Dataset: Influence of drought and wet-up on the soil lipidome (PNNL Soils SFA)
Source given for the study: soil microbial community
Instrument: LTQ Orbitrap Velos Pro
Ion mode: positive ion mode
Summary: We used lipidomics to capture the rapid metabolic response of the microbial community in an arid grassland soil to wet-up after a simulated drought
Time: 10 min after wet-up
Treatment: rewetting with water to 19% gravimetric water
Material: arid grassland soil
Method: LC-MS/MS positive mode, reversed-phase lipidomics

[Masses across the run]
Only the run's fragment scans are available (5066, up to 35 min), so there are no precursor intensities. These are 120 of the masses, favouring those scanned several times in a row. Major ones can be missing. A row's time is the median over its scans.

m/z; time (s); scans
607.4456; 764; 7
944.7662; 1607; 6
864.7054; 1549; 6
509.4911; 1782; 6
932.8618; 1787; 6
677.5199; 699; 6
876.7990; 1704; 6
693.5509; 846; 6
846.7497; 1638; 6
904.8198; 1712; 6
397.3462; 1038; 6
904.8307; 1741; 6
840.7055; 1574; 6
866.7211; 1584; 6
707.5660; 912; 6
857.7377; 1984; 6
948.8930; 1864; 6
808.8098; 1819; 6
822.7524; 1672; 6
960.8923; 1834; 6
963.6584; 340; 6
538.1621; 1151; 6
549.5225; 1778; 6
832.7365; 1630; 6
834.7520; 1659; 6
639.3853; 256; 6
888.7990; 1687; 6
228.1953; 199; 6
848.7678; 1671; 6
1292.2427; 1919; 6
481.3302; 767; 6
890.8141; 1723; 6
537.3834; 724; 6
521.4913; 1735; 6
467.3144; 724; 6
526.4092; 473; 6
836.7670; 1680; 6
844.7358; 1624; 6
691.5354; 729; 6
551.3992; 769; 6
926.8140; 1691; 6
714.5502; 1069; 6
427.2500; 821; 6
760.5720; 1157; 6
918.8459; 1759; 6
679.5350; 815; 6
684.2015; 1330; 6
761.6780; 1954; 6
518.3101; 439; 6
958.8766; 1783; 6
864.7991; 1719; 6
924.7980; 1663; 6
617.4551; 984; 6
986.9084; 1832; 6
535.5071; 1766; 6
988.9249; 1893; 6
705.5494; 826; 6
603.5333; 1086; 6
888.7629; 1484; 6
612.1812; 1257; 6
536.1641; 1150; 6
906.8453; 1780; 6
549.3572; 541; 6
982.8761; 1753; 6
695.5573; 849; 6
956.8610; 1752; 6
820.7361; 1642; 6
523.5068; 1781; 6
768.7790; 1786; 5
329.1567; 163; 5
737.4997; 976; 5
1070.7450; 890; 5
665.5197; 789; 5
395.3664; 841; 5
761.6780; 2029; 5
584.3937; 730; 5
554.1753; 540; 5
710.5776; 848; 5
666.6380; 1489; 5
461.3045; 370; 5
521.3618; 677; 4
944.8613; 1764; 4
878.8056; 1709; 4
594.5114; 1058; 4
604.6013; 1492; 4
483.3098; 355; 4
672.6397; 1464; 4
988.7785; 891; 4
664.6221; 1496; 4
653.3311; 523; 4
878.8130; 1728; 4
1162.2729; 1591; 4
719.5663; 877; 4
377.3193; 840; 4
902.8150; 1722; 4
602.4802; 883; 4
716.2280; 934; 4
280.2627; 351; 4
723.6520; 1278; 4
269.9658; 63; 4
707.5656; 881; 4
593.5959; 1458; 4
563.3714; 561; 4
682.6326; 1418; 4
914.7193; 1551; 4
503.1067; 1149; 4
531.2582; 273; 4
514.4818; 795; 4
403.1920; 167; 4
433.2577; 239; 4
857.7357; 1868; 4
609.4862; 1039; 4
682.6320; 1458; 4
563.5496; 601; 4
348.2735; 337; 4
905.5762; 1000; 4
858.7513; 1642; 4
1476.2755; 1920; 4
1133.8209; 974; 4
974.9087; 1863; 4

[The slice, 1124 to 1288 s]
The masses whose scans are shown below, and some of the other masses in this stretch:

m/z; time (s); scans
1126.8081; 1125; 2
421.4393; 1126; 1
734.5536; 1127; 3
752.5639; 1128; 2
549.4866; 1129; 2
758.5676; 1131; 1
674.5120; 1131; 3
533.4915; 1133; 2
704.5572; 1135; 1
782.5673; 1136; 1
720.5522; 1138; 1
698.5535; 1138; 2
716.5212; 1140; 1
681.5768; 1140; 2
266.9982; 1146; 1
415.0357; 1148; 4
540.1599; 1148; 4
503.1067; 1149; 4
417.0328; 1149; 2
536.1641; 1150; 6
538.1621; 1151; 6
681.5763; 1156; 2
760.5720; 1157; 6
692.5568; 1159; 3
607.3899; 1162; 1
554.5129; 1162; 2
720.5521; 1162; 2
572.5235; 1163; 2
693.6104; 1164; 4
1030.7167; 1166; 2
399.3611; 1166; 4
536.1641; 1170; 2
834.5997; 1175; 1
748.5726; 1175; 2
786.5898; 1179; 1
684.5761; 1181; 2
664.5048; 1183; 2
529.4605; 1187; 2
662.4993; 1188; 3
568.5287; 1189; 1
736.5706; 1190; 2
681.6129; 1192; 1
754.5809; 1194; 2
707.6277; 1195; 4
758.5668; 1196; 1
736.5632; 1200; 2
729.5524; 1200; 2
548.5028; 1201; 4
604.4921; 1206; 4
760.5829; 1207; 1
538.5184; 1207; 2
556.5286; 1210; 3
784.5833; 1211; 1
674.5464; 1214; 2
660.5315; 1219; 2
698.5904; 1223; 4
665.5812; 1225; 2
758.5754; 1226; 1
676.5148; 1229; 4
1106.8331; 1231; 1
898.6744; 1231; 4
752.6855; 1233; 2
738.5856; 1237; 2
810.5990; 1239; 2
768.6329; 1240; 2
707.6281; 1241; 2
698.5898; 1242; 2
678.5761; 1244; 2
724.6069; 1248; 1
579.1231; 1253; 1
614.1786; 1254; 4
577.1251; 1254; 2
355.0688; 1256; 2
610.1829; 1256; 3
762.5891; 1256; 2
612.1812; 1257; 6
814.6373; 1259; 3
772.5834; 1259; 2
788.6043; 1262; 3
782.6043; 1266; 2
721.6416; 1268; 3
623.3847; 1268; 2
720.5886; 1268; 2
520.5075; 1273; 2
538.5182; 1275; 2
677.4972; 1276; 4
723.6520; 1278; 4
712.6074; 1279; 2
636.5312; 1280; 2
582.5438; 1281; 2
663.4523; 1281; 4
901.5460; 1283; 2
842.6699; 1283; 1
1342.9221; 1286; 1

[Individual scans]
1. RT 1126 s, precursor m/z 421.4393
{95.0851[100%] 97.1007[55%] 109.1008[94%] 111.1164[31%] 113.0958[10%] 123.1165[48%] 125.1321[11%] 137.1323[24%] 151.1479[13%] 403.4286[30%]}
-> Ion C29H57O+, likely [M+H]+ of C29H56O; structure open.
Ranked candidates for C29H56O [M+H]+: nonacos-10-en-2-one, CCCCCCCCCCCCCCCCCCC=CCCCCCCCC(C)=O 0.18 | something else 0.82
Peak formulas, by exact mass: m/z 403.4286 C29H55+ (loss of H2O) | m/z 151.1479 C11H19+ | m/z 137.1323 C10H17+ | m/z 125.1321 C9H17+ | m/z 123.1165 C9H15+ | m/z 113.0958 C7H13O+ | m/z 111.1164 C8H15+ | m/z 109.1008 C8H13+ | m/z 97.1007 C7H13+ | m/z 95.0851 C7H11+

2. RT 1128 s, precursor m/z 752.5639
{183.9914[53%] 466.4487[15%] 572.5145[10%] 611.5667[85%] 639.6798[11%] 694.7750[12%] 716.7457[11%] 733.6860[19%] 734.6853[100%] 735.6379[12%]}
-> Ion formula probably C43H78NO9+. This ion alone may not settle the call.

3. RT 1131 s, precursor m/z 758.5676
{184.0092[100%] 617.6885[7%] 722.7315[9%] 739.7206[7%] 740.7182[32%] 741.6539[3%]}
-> Ion formula probably C42H81NO8P+.

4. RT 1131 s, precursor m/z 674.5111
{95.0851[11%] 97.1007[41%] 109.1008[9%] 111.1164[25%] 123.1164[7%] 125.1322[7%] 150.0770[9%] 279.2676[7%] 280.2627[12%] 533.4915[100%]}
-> Ion C37H73NO7P+, likely [M+H]+ of C37H72NO7P; structure open. Likely class: Glycerophospholipids.
Peak formulas, by exact mass: m/z 533.4915 C35H65O3+ (loss of C2H8NO4P) | m/z 280.2627 C18H34NO+ | m/z 279.2676 C19H35O+ | m/z 125.1322 C9H17+ | m/z 123.1164 C9H15+ | m/z 111.1164 C8H15+ | m/z 109.1008 C8H13+ | m/z 97.1007 C7H13+ | m/z 95.0851 C7H11+

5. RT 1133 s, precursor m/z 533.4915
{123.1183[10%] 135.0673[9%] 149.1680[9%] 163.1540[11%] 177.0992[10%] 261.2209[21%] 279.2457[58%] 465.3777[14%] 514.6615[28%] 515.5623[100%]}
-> Ion formula probably C35H65O3+. This scan alone may not settle the call. Some main peaks are unassigned, so the spectrum may be mixed.

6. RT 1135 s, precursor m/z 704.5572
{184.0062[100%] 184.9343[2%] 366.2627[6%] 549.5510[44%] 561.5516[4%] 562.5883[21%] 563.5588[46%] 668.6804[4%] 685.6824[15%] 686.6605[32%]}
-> Ion formula probably C39H79NO7P+. This scan alone may not settle the call.

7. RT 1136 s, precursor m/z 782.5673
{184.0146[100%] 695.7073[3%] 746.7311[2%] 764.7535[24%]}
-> Likely the lipid PC 36:4 (C44H80NO8P, [M+H]+).
Peak formulas, by exact mass: m/z 184.0146 C7H7NO3P+

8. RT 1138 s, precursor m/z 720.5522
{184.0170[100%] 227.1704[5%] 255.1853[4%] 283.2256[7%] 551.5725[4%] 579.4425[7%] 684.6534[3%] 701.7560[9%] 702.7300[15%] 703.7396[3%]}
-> Ion formula probably C39H79NO8P+. This scan alone may not settle the call.

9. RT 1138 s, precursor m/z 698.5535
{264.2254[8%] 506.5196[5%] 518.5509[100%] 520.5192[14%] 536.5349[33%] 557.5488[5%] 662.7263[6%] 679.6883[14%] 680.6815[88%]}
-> Likely inorganic or metal-containing ion.

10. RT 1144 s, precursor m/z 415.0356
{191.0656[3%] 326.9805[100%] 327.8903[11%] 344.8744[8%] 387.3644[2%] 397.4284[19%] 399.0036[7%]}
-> Likely inorganic or metal-containing ion. This scan alone may not settle the call.

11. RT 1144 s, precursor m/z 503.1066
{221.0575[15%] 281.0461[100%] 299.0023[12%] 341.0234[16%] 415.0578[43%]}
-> Likely siloxane background ion. This scan alone may not settle the call.

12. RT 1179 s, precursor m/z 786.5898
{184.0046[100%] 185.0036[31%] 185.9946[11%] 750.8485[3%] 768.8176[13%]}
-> Ion formula probably C44H83NO8P+. The selected precursor is its M+2 isotope peak.

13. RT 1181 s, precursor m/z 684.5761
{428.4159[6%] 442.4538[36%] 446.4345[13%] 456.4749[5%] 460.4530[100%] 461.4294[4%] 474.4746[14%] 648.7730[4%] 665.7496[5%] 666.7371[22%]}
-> The ion is C40H78NO7+. This scan alone may not settle the call.

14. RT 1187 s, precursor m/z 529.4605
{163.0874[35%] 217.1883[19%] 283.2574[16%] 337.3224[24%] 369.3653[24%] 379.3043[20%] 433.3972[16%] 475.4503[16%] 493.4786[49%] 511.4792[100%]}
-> The ion is C35H61O3+. This scan alone may not settle the call. Some main peaks are unassigned, so the spectrum may be mixed.

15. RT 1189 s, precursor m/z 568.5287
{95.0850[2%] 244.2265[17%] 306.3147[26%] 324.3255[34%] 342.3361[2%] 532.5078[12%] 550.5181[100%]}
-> Tentatively the lipid Cer 35:1;O3 (C35H69NO4, [M+H]+).
Peak formulas, by exact mass: m/z 550.5181 C35H68NO3+ (loss of H2O) | m/z 532.5078 C35H66NO2+ (loss of 2 H2O) | m/z 324.3255 C21H42NO+ | m/z 306.3147 C21H40N+ | m/z 244.2265 C14H30NO2+

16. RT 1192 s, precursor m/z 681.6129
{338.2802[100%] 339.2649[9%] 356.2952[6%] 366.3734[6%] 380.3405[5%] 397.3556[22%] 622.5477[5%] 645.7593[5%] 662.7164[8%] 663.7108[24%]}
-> Tentative formulas, best first: C41H81N2O5+, score 0.38.

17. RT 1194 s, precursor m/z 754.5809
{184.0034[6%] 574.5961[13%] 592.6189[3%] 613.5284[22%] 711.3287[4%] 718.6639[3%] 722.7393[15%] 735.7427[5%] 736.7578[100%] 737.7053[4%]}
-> Ion formula probably C43H80NO9+. This ion alone may not settle the call. Some main peaks are unassigned, so the spectrum may be mixed.

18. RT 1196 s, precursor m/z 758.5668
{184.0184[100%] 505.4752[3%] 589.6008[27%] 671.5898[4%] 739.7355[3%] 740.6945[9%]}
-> The ion is C42H81NO8P+. This scan alone may not settle the call. Some main peaks are unassigned, so the spectrum may be mixed.

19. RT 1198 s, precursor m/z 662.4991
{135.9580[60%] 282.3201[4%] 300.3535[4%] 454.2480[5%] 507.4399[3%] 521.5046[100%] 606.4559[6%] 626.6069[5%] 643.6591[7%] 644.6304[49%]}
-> Likely inorganic or metal-containing ion. This scan alone may not settle the call.

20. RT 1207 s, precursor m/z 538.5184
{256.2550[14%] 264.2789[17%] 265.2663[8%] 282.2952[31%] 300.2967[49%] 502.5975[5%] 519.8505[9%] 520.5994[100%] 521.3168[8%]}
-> The ion is C34H68NO3+. This scan alone may not settle the call. Some main peaks are unassigned, so the spectrum may be mixed.

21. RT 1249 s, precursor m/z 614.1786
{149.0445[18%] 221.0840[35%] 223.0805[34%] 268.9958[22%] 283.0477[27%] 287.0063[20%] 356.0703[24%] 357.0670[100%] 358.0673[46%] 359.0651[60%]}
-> Tentative formulas, best first: C29H32N3O10S+, score 0.11.

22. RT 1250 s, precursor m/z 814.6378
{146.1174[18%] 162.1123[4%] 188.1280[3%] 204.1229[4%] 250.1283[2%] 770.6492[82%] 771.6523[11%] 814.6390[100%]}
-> Precursor loses CO2 to 770.6492. By mass alone: 162.1123 C7H16NO3+, 146.1174 C7H16NO2+.

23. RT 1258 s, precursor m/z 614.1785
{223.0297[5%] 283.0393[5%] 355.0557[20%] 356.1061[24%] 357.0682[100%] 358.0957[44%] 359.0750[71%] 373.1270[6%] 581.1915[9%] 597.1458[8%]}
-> Tentative formulas, best first: C29H32N3O10S+, score 0.10.

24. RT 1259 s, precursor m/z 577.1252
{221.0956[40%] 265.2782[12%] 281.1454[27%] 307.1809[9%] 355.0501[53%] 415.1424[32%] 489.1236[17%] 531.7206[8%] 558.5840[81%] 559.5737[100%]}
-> Likely siloxane background ion. This scan alone may not settle the call.

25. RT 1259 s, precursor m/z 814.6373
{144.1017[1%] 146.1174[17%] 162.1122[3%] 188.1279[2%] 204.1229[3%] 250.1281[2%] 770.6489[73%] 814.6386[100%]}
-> Precursor loses CO2 to 770.6489. By mass alone: 146.1174 C7H16NO2+.

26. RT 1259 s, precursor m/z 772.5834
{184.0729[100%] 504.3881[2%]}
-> Ion C43H83NO8P+, likely [M+H]+ of C43H82NO8P; structure open.
Peak formulas, by exact mass: m/z 184.0729 C5H15NO4P+

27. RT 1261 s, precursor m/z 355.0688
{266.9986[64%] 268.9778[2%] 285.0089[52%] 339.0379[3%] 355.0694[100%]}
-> Likely siloxane background ion.

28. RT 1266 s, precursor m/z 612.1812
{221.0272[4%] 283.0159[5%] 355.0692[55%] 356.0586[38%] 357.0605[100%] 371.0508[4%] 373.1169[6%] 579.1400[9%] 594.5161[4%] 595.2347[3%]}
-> Likely siloxane background ion. This scan alone may not settle the call.

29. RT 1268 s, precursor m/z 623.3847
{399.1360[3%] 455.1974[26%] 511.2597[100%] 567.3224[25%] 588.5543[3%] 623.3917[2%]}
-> Tentative formulas, best first: C38H56O5P+, score 0.83. The first would be C38H55O5P as [M+H]+. If C38H56O5P+: fragment formulas: 567.3224 C34H48O5P+, 511.2597 C30H40O5P+, 455.1974 C26H32O5P+. Precursor loses C4H8 to 567.3224.

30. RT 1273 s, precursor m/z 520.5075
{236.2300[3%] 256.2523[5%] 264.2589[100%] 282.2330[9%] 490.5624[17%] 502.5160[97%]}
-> The ion is C34H66NO2+. This scan alone may not settle the call. Some main peaks are unassigned, so the spectrum may be mixed.

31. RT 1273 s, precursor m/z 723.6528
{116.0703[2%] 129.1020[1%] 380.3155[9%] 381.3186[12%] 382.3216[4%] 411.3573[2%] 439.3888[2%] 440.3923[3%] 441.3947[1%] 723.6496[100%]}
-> By mass alone: 129.1020 C6H13N2O+, 116.0703 C5H10NO2+.

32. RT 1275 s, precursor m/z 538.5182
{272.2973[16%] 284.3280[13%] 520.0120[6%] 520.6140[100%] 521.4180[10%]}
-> The ion is C34H68NO3+. This scan alone may not settle the call.

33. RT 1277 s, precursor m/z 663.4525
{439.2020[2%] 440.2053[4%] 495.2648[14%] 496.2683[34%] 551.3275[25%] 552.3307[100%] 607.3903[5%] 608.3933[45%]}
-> Ion C42H64O4P+, likely [M+H]+ of C42H63O4P; structure open. Some main peaks are unassigned, so the spectrum may be mixed.

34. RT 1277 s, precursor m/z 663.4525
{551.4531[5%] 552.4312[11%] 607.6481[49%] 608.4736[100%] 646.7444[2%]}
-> Ion formula probably C42H64O4P+. This scan alone may not settle the call. Some main peaks are unassigned, so the spectrum may be mixed.

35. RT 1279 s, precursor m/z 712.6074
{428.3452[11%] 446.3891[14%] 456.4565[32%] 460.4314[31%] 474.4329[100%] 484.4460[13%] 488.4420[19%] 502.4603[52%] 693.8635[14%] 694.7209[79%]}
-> The ion is C42H82NO7+. This scan alone may not settle the call.

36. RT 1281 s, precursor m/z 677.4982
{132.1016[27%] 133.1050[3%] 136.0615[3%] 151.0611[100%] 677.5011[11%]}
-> By mass alone: 151.0611 C6H7N4O+, 132.1016 C6H14NO2+.

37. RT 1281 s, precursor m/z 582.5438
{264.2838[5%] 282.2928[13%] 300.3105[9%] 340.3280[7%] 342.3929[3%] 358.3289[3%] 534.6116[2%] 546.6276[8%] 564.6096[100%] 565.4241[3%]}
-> The ion is C36H72NO4+. This scan alone may not settle the call. Some main peaks are unassigned, so the spectrum may be mixed.

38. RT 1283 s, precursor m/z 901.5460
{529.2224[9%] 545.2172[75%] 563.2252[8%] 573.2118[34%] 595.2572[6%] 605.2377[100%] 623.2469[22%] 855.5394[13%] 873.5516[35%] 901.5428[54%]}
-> Ion formula probably C55H73N4O7+.
Ranked candidates for C55H72N4O7 [M+H]+: C=Cc1c(C)c2cc3nc(c4c5[nH]c(cc6nc(cc1[nH]2)C(C=O)=C6CC)c(C)c5C(=O)C4(O)C(=O)OC)C(CCC(=O)OCC=C(C)CCCC(C)CCCC(C)CCCC(C)C)C3C 0.43 | something else 0.57
Peak formulas, by exact mass: m/z 901.5428 C55H73N4O7+ (precursor) | m/z 873.5516 C54H73N4O6+ (loss of CO) | m/z 855.5394 C54H71N4O5+ (loss of CH2O2) | m/z 623.2469 C35H35N4O7+ | m/z 605.2377 C35H33N4O6+ | m/z 573.2118 C34H29N4O5+ | m/z 563.2252 C33H31N4O5+ | m/z 545.2172 C33H29N4O4+

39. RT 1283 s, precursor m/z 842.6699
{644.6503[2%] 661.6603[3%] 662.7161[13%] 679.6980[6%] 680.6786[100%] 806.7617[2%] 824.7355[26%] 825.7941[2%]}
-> Ion formula probably C48H92NO10+. This scan alone may not settle the call.

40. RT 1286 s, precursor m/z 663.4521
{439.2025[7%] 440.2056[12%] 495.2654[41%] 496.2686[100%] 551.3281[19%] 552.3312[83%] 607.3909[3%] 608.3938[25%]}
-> The ion is C42H64O4P+.

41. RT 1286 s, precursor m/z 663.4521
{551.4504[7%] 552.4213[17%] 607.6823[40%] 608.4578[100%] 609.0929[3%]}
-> The ion is C42H64O4P+. This scan alone may not settle the call. Some main peaks are unassigned, so the spectrum may be mixed.

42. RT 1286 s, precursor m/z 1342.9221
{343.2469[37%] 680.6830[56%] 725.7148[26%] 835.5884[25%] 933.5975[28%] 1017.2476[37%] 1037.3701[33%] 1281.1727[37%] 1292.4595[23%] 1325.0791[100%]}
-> The ion is C84H130NO8P2+. This ion alone may not settle the call. Some main peaks are unassigned, so the spectrum may be mixed.

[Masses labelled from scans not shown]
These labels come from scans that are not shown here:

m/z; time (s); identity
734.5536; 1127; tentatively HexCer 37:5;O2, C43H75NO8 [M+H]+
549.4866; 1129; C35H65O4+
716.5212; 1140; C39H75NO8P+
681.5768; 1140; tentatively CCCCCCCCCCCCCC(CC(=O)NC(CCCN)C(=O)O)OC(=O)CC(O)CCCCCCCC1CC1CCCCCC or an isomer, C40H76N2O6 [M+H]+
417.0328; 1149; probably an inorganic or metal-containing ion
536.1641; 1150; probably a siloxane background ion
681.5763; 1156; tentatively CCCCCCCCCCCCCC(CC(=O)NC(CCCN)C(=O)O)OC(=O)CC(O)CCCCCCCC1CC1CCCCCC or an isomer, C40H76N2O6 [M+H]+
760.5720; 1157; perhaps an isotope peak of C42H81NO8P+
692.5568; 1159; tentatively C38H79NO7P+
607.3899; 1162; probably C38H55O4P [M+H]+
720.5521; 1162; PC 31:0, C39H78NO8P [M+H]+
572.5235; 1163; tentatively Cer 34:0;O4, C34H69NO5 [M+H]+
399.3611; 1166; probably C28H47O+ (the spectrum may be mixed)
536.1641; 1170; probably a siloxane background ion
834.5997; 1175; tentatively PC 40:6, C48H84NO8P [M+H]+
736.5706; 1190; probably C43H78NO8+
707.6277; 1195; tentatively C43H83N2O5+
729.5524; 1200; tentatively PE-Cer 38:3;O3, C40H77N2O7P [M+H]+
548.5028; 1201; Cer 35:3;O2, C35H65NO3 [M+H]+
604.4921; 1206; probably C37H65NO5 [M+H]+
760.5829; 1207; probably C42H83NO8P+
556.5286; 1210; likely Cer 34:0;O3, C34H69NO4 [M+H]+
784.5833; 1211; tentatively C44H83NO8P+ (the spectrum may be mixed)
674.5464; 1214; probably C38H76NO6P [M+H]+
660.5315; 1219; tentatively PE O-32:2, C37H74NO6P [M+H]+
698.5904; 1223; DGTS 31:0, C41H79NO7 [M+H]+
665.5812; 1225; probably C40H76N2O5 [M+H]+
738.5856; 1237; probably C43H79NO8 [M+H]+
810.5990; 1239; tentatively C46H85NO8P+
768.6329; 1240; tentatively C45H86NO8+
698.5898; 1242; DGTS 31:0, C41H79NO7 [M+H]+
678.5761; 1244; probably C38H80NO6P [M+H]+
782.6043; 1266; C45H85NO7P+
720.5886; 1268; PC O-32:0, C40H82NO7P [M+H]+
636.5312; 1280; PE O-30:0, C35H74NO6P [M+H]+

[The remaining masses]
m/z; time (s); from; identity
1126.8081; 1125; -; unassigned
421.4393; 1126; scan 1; probably C29H56O [M+H]+
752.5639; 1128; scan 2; tentatively C43H78NO9+
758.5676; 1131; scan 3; tentatively C42H81NO8P+
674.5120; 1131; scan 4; probably C37H72NO7P [M+H]+
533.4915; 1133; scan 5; tentatively C35H65O3+ (the spectrum may be mixed)
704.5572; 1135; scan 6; tentatively C39H79NO7P+
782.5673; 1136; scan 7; likely PC 36:4, C44H80NO8P [M+H]+
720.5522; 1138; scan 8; tentatively C39H79NO8P+
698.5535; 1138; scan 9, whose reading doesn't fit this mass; unassigned
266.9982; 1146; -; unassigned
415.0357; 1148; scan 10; probably an inorganic or metal-containing ion
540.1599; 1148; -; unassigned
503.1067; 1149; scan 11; probably a siloxane background ion
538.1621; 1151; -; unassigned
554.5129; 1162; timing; probably [M+H-H2O]+ of the molecule that gives 572.5235 (tentatively Cer 34:0;O4)
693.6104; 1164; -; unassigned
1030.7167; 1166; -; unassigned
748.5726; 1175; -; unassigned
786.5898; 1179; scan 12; perhaps an isotope peak of C44H83NO8P+
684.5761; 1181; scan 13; probably C40H78NO7+
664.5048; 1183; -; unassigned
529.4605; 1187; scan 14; probably C35H61O3+ (the spectrum may be mixed)
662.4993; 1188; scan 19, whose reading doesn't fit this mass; unassigned
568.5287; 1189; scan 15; tentatively Cer 35:1;O3, C35H69NO4 [M+H]+
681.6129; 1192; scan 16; unassigned
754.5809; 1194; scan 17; tentatively C43H80NO9+ (the spectrum may be mixed)
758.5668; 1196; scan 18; probably C42H81NO8P+ (the spectrum may be mixed)
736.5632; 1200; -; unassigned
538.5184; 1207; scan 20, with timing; probably [M+H-H2O]+ of the molecule that gives 556.5286 (likely Cer 34:0;O3)
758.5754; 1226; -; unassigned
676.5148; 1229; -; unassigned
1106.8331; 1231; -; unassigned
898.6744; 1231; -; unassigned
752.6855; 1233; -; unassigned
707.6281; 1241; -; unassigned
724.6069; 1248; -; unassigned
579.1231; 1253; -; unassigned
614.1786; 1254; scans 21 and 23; unassigned
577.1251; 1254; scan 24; probably a siloxane background ion
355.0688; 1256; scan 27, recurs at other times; probably a siloxane background ion (perhaps background, or a peak's tail)
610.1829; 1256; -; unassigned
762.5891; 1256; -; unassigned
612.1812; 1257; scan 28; probably a siloxane background ion
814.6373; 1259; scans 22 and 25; unassigned
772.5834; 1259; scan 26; probably C43H82NO8P [M+H]+
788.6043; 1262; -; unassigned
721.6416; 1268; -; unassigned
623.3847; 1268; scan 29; unassigned
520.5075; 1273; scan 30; probably C34H66NO2+ (the spectrum may be mixed)
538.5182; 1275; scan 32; probably C34H68NO3+
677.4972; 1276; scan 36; unassigned
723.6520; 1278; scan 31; unassigned
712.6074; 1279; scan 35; probably C42H82NO7+
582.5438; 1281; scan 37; probably C36H72NO4+ (the spectrum may be mixed)
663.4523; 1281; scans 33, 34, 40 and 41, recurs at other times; probably C42H63O4P [M+H]+ (the spectrum may be mixed) (perhaps background, or a peak's tail)
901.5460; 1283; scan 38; tentatively C55H73N4O7+
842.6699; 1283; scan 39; tentatively C48H92NO10+
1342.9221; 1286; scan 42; probably C84H130NO8P2+ (the spectrum may be mixed)

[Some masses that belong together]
- At 1163 s, 2 masses probably come from one molecule, tentatively Cer 34:0;O4 (C34H69NO5): 572.5235 [M+H]+ and 554.5129 [M+H-H2O]+.
- At 1210 s, 2 masses probably come from one molecule, likely Cer 34:0;O3 (C34H69NO4): 556.5286 [M+H]+ and 538.5184 [M+H-H2O]+.